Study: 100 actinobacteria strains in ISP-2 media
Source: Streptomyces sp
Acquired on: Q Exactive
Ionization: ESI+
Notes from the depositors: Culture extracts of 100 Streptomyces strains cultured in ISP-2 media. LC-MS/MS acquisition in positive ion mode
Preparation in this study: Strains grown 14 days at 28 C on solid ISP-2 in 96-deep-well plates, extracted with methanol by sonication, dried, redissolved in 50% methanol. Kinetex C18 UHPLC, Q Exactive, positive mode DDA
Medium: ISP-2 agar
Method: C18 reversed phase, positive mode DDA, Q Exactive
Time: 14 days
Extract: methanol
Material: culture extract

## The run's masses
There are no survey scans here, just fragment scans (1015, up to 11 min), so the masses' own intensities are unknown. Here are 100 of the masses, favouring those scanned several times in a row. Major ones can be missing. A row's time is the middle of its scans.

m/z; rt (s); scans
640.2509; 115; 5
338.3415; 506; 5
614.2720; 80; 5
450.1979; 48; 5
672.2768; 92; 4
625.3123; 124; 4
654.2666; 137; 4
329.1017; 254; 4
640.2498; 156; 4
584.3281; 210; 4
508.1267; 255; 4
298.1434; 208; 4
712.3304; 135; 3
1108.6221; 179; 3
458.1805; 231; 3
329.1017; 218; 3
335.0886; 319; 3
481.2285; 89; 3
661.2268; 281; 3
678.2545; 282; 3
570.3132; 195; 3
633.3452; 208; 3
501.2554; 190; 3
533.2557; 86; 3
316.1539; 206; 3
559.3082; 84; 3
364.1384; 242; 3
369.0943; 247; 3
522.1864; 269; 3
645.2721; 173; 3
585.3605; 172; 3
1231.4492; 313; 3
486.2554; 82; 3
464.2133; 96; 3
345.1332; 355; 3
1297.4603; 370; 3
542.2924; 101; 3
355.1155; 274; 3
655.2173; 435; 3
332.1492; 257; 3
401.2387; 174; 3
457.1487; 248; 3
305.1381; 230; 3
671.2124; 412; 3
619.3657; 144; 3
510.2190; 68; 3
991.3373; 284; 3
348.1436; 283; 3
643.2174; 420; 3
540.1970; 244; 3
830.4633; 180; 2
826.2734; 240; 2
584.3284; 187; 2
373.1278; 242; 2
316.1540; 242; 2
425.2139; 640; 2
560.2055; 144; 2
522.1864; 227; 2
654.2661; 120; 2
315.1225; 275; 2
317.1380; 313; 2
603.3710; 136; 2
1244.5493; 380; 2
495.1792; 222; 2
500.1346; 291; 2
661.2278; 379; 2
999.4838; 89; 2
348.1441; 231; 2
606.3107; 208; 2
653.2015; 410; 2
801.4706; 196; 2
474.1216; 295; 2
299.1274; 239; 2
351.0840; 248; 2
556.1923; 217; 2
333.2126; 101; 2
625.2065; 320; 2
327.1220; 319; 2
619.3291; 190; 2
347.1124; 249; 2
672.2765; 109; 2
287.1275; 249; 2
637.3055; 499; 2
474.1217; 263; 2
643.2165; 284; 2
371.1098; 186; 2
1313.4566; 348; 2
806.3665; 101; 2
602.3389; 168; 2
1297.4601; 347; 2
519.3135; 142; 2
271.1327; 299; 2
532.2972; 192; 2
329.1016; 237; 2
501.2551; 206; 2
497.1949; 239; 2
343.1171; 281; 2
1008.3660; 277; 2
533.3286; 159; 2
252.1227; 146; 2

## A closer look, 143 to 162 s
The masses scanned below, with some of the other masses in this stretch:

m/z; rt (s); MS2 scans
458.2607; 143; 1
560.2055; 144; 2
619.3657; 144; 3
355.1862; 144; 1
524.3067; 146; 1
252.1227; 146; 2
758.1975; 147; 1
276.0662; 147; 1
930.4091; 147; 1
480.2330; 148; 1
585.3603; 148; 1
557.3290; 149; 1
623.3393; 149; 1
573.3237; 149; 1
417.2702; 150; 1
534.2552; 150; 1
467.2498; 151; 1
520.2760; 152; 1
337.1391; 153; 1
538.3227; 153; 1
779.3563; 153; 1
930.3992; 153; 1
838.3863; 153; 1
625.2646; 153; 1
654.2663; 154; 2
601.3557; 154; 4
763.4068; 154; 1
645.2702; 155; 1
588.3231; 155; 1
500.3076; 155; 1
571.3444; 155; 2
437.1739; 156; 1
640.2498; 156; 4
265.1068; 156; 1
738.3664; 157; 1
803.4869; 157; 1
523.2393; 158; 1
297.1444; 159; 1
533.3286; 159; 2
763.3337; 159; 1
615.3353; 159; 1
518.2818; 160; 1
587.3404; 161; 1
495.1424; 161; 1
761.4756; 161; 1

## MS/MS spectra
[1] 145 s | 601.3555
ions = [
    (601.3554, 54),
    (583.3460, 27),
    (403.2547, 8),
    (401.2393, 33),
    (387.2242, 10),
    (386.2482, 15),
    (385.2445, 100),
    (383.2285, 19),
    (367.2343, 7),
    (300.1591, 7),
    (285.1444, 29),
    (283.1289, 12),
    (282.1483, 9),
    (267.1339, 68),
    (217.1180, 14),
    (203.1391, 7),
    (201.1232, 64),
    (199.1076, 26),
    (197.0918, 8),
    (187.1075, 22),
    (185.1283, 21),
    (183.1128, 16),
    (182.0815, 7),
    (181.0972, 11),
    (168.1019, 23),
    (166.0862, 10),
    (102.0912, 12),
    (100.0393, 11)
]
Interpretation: [M+H]+ of C27H48N6O9, probably deferrioxamine E, O=C1CCC(O)=NCCCCCN(O)C(=O)CCC(O)=NCCCCCN(O)C(=O)CCC(O)=NCCCCCN1O. Estimated probability 0.75. Class: Macrolactams.
Peak assignments:
  601.3554 C27H49N6O9+ (precursor)
  583.3460 C27H47N6O8+ loss of H2O
  403.2547 C18H35N4O6+ loss of C9H14N2O3
  401.2393 C18H33N4O6+
  387.2242 C17H31N4O6+
  367.2343 C18H31N4O4+
  300.1591 C18H22NO3+
  282.1483 C18H20NO2+
  217.1180 C9H17N2O4+
  203.1391 C9H19N2O3+
  201.1232 C9H17N2O3+
  199.1076 C9H15N2O3+
  197.0918 C9H13N2O3+
  187.1075 C8H15N2O3+
  185.1283 C9H17N2O2+
  183.1128 C9H15N2O2+
  182.0815 C9H12NO3+
  181.0972 C9H13N2O2+
  168.1019 C9H14NO2+
  166.0862 C9H12NO2+
  102.0912 C5H12NO+
  100.0393 C4H6NO2+
Chance of each structure for C27H48N6O9 [M+H]+:
  deferrioxamine E, O=C1CCC(O)=NCCCCCN(O)C(=O)CCC(O)=NCCCCCN(O)C(=O)CCC(O)=NCCCCCN1O, p=75%
  not listed, p=25%

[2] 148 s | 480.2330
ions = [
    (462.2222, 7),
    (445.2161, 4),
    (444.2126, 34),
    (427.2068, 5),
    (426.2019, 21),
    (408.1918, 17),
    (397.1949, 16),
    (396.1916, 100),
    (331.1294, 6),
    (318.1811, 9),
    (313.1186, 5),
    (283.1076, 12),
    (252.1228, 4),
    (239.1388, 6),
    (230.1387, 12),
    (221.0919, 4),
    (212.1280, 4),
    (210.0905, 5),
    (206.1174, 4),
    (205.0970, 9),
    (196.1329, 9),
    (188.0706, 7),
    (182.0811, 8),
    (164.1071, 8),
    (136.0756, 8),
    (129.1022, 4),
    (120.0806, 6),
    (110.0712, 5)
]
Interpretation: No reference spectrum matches. Candidate ion formulas, none certain: C23H34N3O8+, score 0.68. If right, neutral C23H33N3O8, [M+H]+. Assuming C23H34N3O8+: peaks explained: 462.2222 C23H32N3O7+, 444.2126 C23H30N3O6+, 426.2019 C23H28N3O5+, 408.1918 C23H26N3O4+, 396.1916 C22H26N3O4+, 331.1294 C17H19N2O5+, 318.1811 C17H24N3O3+, 239.1388 C12H19N2O3+, 230.1387 C11H20NO4+, 212.1280 C11H18NO3+, 210.0905 C14H12NO+, 205.0970 C11H13N2O2+, 196.1329 C11H18NO2+, 188.0706 C11H10NO2+, 182.0811 C9H12NO3+, 164.1071 C10H14NO+, 136.0756 C8H10NO+, 129.1022 C6H13N2O+, 120.0806 C8H10N+, 110.0712 C5H8N3+. Losses from the precursor: 2 H2O to 444.2126, 3 H2O to 426.2019.

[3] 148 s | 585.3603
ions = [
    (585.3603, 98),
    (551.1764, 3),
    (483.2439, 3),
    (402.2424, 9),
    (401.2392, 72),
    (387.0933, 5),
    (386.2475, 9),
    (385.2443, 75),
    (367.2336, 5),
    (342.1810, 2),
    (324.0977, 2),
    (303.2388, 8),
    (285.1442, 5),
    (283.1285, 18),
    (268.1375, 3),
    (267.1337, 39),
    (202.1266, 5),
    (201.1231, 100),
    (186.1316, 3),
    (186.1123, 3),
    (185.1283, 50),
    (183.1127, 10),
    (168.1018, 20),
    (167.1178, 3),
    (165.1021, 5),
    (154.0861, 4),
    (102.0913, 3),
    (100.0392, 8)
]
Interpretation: [M+H]+ of C27H48N6O8. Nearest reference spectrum dehydroxynocardamine, O=C1CCC(=O)NCCCCCN(O)C(=O)CCC(=O)NCCCCCN(O)C(=O)CCC(=O)NCCCCCN1; the fit is partial, so an isomer is as likely.
Peak assignments:
  585.3603 C27H49N6O8+ (precursor)
  401.2392 C18H33N4O6+ loss of C9H16N2O2
  385.2443 C18H33N4O5+
  303.2388 C14H31N4O3+
  285.1442 C13H21N2O5+
  283.1285 C13H19N2O5+
  267.1337 C13H19N2O4+
  201.1231 C9H17N2O3+
  186.1123 C9H16NO3+
  185.1283 C9H17N2O2+
  183.1127 C9H15N2O2+
  168.1018 C9H14NO2+
  167.1178 C9H15N2O+
  165.1021 C9H13N2O+
  154.0861 C8H12NO2+
  102.0913 C5H12NO+
  100.0392 C4H6NO2+

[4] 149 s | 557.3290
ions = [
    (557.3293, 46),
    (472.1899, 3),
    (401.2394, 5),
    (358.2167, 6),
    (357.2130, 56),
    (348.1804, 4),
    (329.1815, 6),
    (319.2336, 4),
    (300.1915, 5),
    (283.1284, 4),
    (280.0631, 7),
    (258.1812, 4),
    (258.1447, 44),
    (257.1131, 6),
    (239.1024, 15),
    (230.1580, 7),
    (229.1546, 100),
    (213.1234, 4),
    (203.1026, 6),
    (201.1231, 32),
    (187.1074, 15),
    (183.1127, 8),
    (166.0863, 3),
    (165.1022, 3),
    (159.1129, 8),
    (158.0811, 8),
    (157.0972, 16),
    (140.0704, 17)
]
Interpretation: Likely formula C25H44N6O8 ([M+H]+, ion C25H45N6O8+). Estimated probability 0.75.
Peak assignments:
  557.3293 C25H45N6O8+ (precursor)
  401.2394 C18H33N4O6+ loss of C7H12N2O2
  357.2130 C16H29N4O5+
  329.1815 C14H25N4O5+
  300.1915 C14H26N3O4+
  283.1284 C13H19N2O5+
  258.1447 C11H20N3O4+
  257.1131 C11H17N2O5+
  239.1024 C11H15N2O4+
  229.1546 C11H21N2O3+
  203.1026 C8H15N2O4+
  201.1231 C9H17N2O3+
  187.1074 C8H15N2O3+
  183.1127 C9H15N2O2+
  159.1129 C7H15N2O2+
  158.0811 C7H12NO3+
  157.0972 C7H13N2O2+
  140.0704 C7H10NO2+

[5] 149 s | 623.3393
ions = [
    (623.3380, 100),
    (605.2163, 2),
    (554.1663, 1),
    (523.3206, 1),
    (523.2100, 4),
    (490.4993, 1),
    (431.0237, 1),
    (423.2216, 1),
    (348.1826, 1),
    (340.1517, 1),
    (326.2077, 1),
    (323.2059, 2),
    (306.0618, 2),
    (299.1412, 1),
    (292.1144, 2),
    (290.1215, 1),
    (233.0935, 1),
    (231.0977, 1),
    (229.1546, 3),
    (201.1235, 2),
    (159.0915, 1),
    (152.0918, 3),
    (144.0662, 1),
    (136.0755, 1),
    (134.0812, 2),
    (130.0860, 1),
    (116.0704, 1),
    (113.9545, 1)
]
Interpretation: Likely formula C27H48N6O9 ([M+Na]+, ion C27H48N6NaO9+). This ion alone may not settle the call. Estimated probability 0.83.
Peak assignments:
  623.3380 C27H48N6NaO9+ (precursor)
  523.3206 C23H44N6NaO6+ loss of C4H4O3
  523.2100 C20H32N6NaO9+ loss of C7H16
  229.1546 C11H21N2O3+
  201.1235 C9H17N2O3+
  159.0915 C10H11N2+
  152.0918 C5H14NO4+
  144.0662 C6H10NO3+
  136.0755 C8H10NO+
  134.0812 C5H12NO3+
  130.0860 C6H12NO2+
  116.0704 C5H10NO2+

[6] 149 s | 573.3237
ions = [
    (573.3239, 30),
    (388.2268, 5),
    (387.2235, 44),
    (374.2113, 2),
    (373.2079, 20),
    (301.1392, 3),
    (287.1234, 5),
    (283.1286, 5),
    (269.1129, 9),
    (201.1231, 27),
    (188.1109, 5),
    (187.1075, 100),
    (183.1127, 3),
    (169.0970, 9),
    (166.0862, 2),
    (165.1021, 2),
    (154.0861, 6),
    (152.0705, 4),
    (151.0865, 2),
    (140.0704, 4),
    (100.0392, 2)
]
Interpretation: [M+H]+ of 1,11,21-trihydroxy-1,6,11,16,21,26-hexazacyclohentriacontane-2,5,12,15,22,25-hexone (C25H44N6O9); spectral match. O=C1CCC(=O)N(O)CCCCCNC(=O)CCC(=O)N(O)CCCCNC(=O)CCC(=O)N(O)CCCCN1. (Macrolactams).
Peak assignments:
  573.3239 C25H45N6O9+ (precursor)
  387.2235 C17H31N4O6+ loss of C8H14N2O3
  373.2079 C16H29N4O6+
  287.1234 C12H19N2O6+
  283.1286 C13H19N2O5+
  269.1129 C12H17N2O5+
  201.1231 C9H17N2O3+
  187.1075 C8H15N2O3+
  183.1127 C9H15N2O2+
  169.0970 C8H13N2O2+
  166.0862 C9H12NO2+
  165.1021 C9H13N2O+
  154.0861 C8H12NO2+
  152.0705 C8H10NO2+
  151.0865 C8H11N2O+
  140.0704 C7H10NO2+
  100.0392 C4H6NO2+

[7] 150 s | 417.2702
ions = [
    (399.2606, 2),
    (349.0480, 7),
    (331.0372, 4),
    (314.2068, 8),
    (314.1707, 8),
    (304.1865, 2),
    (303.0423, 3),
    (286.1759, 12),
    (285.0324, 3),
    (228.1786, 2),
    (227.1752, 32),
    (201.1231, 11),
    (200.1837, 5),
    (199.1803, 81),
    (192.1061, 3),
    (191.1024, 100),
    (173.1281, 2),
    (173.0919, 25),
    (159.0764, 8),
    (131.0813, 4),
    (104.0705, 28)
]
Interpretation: Likely formula C19H36N4O6 ([M+H]+, ion C19H37N4O6+). Estimated probability 0.99. Class: Polypeptides.
Peak assignments:
  314.2068 C15H28N3O4+ loss of C4H9NO2
  314.1707 C14H24N3O5+ loss of C5H13NO
  286.1759 C13H24N3O4+ loss of C6H13NO2
  227.1752 C12H23N2O2+ loss of C7H14N2O4
  201.1231 C9H17N2O3+
  199.1803 C11H23N2O+
  191.1024 C7H15N2O4+
  173.0919 C7H13N2O3+
  159.0764 C6H11N2O3+
  131.0813 C5H11N2O2+
  104.0705 C4H10NO2+

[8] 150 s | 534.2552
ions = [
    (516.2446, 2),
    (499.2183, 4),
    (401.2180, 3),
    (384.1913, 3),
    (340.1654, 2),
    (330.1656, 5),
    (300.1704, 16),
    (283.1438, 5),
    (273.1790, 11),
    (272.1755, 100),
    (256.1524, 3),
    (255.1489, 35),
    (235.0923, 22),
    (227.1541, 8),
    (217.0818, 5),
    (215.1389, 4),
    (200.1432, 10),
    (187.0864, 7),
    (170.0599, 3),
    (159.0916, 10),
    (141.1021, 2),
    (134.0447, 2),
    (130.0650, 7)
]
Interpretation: Likely formula C25H35N5O8 ([M+H]+, ion C25H36N5O8+). Estimated probability 1.00. Class: Polypeptides.
Peak assignments:
  499.2183 C25H31N4O7+ loss of H2O + NH3
  330.1656 C14H24N3O6+
  300.1704 C17H22N3O2+
  283.1438 C17H19N2O2+
  272.1755 C16H22N3O+
  255.1489 C16H19N2O+
  235.0923 C8H15N2O6+
  227.1541 C15H19N2+
  217.0818 C8H13N2O5+
  200.1432 C14H18N+
  187.0864 C11H11N2O+
  159.0916 C10H11N2+
  130.0650 C9H8N+

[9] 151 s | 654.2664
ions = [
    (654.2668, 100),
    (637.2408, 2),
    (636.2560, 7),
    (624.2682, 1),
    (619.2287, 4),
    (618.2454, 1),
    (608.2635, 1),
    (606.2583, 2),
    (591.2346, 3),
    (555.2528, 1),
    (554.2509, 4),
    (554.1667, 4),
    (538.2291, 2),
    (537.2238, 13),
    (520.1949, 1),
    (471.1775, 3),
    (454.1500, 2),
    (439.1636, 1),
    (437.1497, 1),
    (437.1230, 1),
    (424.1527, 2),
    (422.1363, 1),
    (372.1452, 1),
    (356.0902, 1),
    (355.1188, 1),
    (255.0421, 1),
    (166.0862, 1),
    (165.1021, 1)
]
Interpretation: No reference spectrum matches. Candidate ion formulas, none certain: C34H36N7O7+, score 0.41. Losses from the precursor: NH3 to 637.2408, H2O to 636.2560, H2O + NH3 to 619.2287. Fragments with one fitting formula: 165.1021 C9H13N2O+.

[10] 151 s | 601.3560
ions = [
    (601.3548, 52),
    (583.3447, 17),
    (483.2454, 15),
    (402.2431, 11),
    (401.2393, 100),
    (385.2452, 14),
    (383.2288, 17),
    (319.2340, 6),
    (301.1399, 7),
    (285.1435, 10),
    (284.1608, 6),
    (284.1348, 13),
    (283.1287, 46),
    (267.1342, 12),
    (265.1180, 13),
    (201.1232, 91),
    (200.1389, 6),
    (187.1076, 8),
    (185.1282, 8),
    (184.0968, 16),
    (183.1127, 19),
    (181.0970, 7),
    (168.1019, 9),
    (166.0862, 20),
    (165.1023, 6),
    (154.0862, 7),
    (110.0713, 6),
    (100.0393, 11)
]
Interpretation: Ion formula C27H49N6O9+; adduct and structure open. Estimated probability 1.00.
Peak assignments:
  601.3548 C27H49N6O9+ (precursor)
  583.3447 C27H47N6O8+ loss of H2O
  483.2454 C22H35N4O8+ loss of C5H14N2O
  401.2393 C18H33N4O6+
  385.2452 C18H33N4O5+
  319.2340 C14H31N4O4+
  285.1435 C13H21N2O5+
  284.1608 C13H22N3O4+
  265.1180 C13H17N2O4+
  201.1232 C9H17N2O3+
  200.1389 C9H18N3O2+
  187.1076 C8H15N2O3+
  185.1282 C9H17N2O2+
  184.0968 C9H14NO3+
  183.1127 C9H15N2O2+
  181.0970 C9H13N2O2+
  168.1019 C9H14NO2+
  166.0862 C9H12NO2+
  165.1023 C9H13N2O+
  154.0862 C8H12NO2+
  110.0713 C5H8N3+
  100.0393 C4H6NO2+

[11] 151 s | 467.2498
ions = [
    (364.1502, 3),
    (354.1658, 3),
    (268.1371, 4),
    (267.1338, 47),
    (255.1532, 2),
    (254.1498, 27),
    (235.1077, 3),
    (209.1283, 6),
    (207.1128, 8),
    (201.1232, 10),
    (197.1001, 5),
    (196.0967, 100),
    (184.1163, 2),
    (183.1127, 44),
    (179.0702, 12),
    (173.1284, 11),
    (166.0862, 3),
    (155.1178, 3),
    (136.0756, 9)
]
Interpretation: Likely formula C22H34N4O7 ([M+H]+, ion C22H35N4O7+). Estimated probability 0.77.
Peak assignments:
  267.1338 C13H19N2O4+
  254.1498 C12H20N3O3+
  209.1283 C11H17N2O2+
  207.1128 C11H15N2O2+
  201.1232 C9H17N2O3+
  196.0967 C10H14NO3+
  183.1127 C9H15N2O2+
  179.0702 C10H11O3+
  173.1284 C8H17N2O2+
  136.0756 C8H10NO+

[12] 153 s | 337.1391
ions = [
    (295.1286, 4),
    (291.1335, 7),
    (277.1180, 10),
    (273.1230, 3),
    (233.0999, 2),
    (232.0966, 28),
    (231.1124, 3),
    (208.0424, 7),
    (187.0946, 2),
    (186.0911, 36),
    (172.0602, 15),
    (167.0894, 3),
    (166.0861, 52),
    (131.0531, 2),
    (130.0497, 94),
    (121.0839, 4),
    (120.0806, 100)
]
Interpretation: Likely formula C16H20N2O6 ([M+H]+, ion C16H21N2O6+). Estimated probability 0.97. Class: Carboxylic acids and derivatives.
Peak assignments:
  291.1335 C15H19N2O4+ loss of CH2O2
  277.1180 C14H17N2O4+ loss of C2H4O2
  232.0966 C13H14NO3+ loss of C3H7NO3
  186.0911 C12H12NO+ loss of C4H9NO5
  172.0602 C7H10NO4+ loss of C9H11NO2
  166.0861 C9H12NO2+ loss of C7H9NO4
  130.0497 C5H8NO3+
  120.0806 C8H10N+
Chance of each structure for C16H20N2O6 [M+H]+:
  CC(=O)NC(CCC(=O)NC(Cc1ccccc1)C(=O)O)C(=O)O (in silico), p=19%
  not listed, p=81%

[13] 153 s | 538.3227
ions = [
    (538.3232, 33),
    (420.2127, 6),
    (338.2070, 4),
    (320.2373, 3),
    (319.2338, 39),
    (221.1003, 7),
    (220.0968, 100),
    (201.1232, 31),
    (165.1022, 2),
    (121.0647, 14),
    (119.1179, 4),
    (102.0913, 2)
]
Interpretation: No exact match. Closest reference: legonoxamine A, NCCCCCN(O)C(=O)CCC(=O)NCCCCCN(O)C(=O)CCC(=O)NCCCCCN(O)C(=O)Cc1ccccc1 ([M+H]+ 637.3919), shifted by -99.0684 (-C5H9NO). Likely C26H43N5O7, observed as [M+H]+. The link is tentative.
Peak assignments:
  538.3232 C26H44N5O7+ (precursor)
  420.2127 C21H30N3O6+ loss of C5H14N2O
  338.2070 C17H28N3O4+
  319.2338 C14H31N4O4+
  220.0968 C12H14NO3+

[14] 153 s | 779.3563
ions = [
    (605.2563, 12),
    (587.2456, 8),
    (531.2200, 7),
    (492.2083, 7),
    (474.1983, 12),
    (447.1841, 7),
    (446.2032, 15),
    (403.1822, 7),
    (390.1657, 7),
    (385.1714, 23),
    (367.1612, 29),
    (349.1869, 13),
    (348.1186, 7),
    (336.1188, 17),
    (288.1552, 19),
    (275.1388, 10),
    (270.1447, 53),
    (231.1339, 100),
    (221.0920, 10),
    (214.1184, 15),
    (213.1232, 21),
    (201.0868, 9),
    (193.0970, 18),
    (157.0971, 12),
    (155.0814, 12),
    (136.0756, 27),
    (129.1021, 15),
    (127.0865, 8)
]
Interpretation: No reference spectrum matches. No formula scored well. Fragments with one fitting formula: 157.0971 C7H13N2O2+, 155.0814 C7H11N2O2+, 136.0756 C8H10NO+, 129.1021 C6H13N2O+, 127.0865 C6H11N2O+.

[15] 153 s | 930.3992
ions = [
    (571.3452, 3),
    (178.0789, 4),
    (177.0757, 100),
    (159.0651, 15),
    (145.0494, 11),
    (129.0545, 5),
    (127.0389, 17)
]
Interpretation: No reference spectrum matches. No formula scored well. Fragments with one fitting formula: 129.0545 C6H9O3+, 127.0389 C6H7O3+.

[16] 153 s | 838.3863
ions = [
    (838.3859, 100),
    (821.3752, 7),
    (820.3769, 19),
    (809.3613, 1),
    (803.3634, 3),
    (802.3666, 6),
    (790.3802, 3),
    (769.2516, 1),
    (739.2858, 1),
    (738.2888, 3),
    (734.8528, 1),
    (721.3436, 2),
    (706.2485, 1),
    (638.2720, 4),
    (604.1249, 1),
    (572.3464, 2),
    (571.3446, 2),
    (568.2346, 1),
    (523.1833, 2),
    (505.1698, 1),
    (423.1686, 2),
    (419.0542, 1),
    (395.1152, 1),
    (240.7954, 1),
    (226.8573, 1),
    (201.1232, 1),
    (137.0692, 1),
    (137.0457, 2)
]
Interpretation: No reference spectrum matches. No formula scored well. Losses from the precursor: H2O to 820.3769, 2 H2O to 802.3666. Fragments with one fitting formula: 137.0457 C5H5N4O+.

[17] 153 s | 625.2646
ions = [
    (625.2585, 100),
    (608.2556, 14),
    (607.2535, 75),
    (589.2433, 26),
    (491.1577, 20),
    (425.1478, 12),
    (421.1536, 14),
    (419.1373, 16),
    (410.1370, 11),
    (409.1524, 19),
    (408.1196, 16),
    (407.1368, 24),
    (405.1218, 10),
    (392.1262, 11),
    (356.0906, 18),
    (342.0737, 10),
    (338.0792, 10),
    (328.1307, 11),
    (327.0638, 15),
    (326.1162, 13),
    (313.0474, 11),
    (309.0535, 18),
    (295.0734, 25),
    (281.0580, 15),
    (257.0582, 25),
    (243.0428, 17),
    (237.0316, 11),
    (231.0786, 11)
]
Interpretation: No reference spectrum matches. Candidate ion formulas, none certain: C35H37N4O7+, score 0.18; C29H46NaO11S+, score 0.13. Losses from the precursor: H2O to 607.2535, 2 H2O to 589.2433.

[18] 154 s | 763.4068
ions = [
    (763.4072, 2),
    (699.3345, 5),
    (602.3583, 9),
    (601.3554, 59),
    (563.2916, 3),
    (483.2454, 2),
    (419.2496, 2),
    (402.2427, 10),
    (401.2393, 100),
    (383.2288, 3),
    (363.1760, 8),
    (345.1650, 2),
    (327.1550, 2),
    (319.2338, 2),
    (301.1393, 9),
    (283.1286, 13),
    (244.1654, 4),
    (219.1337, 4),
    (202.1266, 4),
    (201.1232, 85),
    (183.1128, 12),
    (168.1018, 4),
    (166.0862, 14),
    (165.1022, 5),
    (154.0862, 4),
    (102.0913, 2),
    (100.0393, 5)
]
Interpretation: Likely formula C33H58N6O14 ([M+H]+, ion C33H59N6O14+). Estimated probability 0.87.
Peak assignments:
  763.4072 C33H59N6O14+ (precursor)
  601.3554 C27H49N6O9+ loss of C6H10O5
  283.1286 C13H19N2O5+
  201.1232 C9H17N2O3+
  183.1128 C9H15N2O2+
  168.1018 C9H14NO2+
  166.0862 C9H12NO2+
  165.1022 C9H13N2O+
  154.0862 C8H12NO2+
  100.0393 C4H6NO2+
Chance of each structure for C33H58N6O14 [M+H]+:
  O=C1CCC(=O)N(O)CCCCCNC(=O)CCC(=O)N(O)CCCCCNC(=O)CCC(=O)N(OC2OC(CO)C(O)C(O)C2O)CCCCCN1 (in silico), p=16%
  not listed, p=84%

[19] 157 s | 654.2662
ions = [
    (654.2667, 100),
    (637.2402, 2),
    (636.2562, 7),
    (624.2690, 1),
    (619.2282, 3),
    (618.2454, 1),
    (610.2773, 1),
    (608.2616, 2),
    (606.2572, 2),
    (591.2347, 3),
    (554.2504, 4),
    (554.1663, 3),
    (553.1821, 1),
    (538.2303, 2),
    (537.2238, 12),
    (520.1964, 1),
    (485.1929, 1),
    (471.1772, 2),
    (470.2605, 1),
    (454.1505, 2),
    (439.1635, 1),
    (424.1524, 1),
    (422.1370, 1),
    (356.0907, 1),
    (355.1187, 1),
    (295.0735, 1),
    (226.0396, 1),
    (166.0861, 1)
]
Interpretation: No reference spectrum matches. Candidate ion formulas, none certain: C36H41NNaO9+, score 0.53; C33H40N3O11+, score 0.11. Assuming C36H41NNaO9+: peaks explained: 637.2402 C36H38NaO9+, 636.2562 C36H39NNaO8+, 610.2773 C35H41NNaO7+, 608.2616 C35H39NNaO7+, 591.2347 C35H36NaO7+, 554.2504 C32H37NNaO6+, 553.1821 C31H30NaO8+, 537.2238 C32H34NaO6+, 520.1964 C29H30NO8+, 485.1929 C28H30NaO6+, 471.1772 C27H28NaO6+, 454.1505 C24H24NO8+, 356.0907 C22H14NO4+, 355.1187 C20H19O6+, 295.0735 C19H12NaO2+, 166.0861 C9H12NO2+. Losses from the precursor: NH3 to 637.2402, H2O to 636.2562, H2O + NH3 to 619.2282, CH2O2 to 608.2616.

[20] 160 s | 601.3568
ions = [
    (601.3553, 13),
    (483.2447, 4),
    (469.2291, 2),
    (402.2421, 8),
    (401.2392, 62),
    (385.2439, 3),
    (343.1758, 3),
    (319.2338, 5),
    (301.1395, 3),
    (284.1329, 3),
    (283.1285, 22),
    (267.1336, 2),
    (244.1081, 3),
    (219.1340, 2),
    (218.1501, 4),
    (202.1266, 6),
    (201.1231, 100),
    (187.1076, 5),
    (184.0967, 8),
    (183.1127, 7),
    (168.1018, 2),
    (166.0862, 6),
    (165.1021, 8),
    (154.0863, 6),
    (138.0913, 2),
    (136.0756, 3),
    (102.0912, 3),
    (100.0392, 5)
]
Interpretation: Formula C27H48N6O9, ion [M+H]+. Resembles deferrioxamine E (O=C1CCC(=O)N(O)CCCCCNC(=O)CCC(=O)N(O)CCCCCNC(=O)CCC(=O)N(O)CCCCCN1) but not peak for peak; possibly an isomer. (Phenylpropanoids and polyketides > Macrolactams).
Peak assignments:
  601.3553 C27H49N6O9+ (precursor)
  483.2447 C22H35N4O8+ loss of C5H14N2O
  401.2392 C18H33N4O6+
  319.2338 C14H31N4O4+
  283.1285 C13H19N2O5+
  219.1340 C9H19N2O4+
  201.1231 C9H17N2O3+
  183.1127 C9H15N2O2+
  168.1018 C9H14NO2+
  166.0862 C9H12NO2+
  165.1021 C9H13N2O+
  154.0863 C8H12NO2+
  138.0913 C8H12NO+
  102.0912 C5H12NO+
  100.0392 C4H6NO2+

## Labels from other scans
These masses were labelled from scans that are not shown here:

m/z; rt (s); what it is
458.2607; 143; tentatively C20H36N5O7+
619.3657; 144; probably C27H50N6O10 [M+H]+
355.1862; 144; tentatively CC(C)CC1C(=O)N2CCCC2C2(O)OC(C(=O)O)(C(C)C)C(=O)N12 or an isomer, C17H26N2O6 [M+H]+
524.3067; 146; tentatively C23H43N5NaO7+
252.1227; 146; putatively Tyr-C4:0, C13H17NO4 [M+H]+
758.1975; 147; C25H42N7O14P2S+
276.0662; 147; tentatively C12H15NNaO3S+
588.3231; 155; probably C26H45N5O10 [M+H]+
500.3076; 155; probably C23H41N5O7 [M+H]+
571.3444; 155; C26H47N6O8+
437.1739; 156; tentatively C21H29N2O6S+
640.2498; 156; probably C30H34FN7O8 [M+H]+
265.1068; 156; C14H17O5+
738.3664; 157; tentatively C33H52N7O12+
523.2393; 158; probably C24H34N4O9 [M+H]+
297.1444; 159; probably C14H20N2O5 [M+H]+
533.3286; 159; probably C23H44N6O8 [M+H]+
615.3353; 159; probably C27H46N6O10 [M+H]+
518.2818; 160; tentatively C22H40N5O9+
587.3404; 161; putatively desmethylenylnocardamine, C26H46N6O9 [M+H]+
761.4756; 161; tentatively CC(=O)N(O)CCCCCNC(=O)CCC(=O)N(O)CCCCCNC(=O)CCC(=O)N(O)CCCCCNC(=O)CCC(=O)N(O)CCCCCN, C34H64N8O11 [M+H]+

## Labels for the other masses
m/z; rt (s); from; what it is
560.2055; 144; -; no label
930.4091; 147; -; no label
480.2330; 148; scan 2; no label
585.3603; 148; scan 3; tentatively dehydroxynocardamine or an isomer, C27H48N6O8 [M+H]+
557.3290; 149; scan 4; probably C25H44N6O8 [M+H]+
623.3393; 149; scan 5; probably C27H48N6O9 [M+Na]+
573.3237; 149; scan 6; putatively 1,11,21-trihydroxy-1,6,11,16,21,26-hexazacyclohentriacontane-2,5,12,15,22,25-hexone, C25H44N6O9 [M+H]+
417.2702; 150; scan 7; probably C19H36N4O6 [M+H]+
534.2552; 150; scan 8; probably C25H35N5O8 [M+H]+
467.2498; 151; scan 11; probably C22H34N4O7 [M+H]+
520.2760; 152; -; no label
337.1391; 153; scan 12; probably C16H20N2O6 [M+H]+
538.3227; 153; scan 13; probably C26H43N5O7 [M+H]+
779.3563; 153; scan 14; no label
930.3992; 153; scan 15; no label
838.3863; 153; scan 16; no label
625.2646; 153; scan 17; no label
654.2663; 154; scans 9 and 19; no label
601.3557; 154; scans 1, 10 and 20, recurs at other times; likely deferrioxamine E, C27H48N6O9 [M+H]+ (perhaps background, or a peak's tail)
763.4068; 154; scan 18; probably C33H58N6O14 [M+H]+
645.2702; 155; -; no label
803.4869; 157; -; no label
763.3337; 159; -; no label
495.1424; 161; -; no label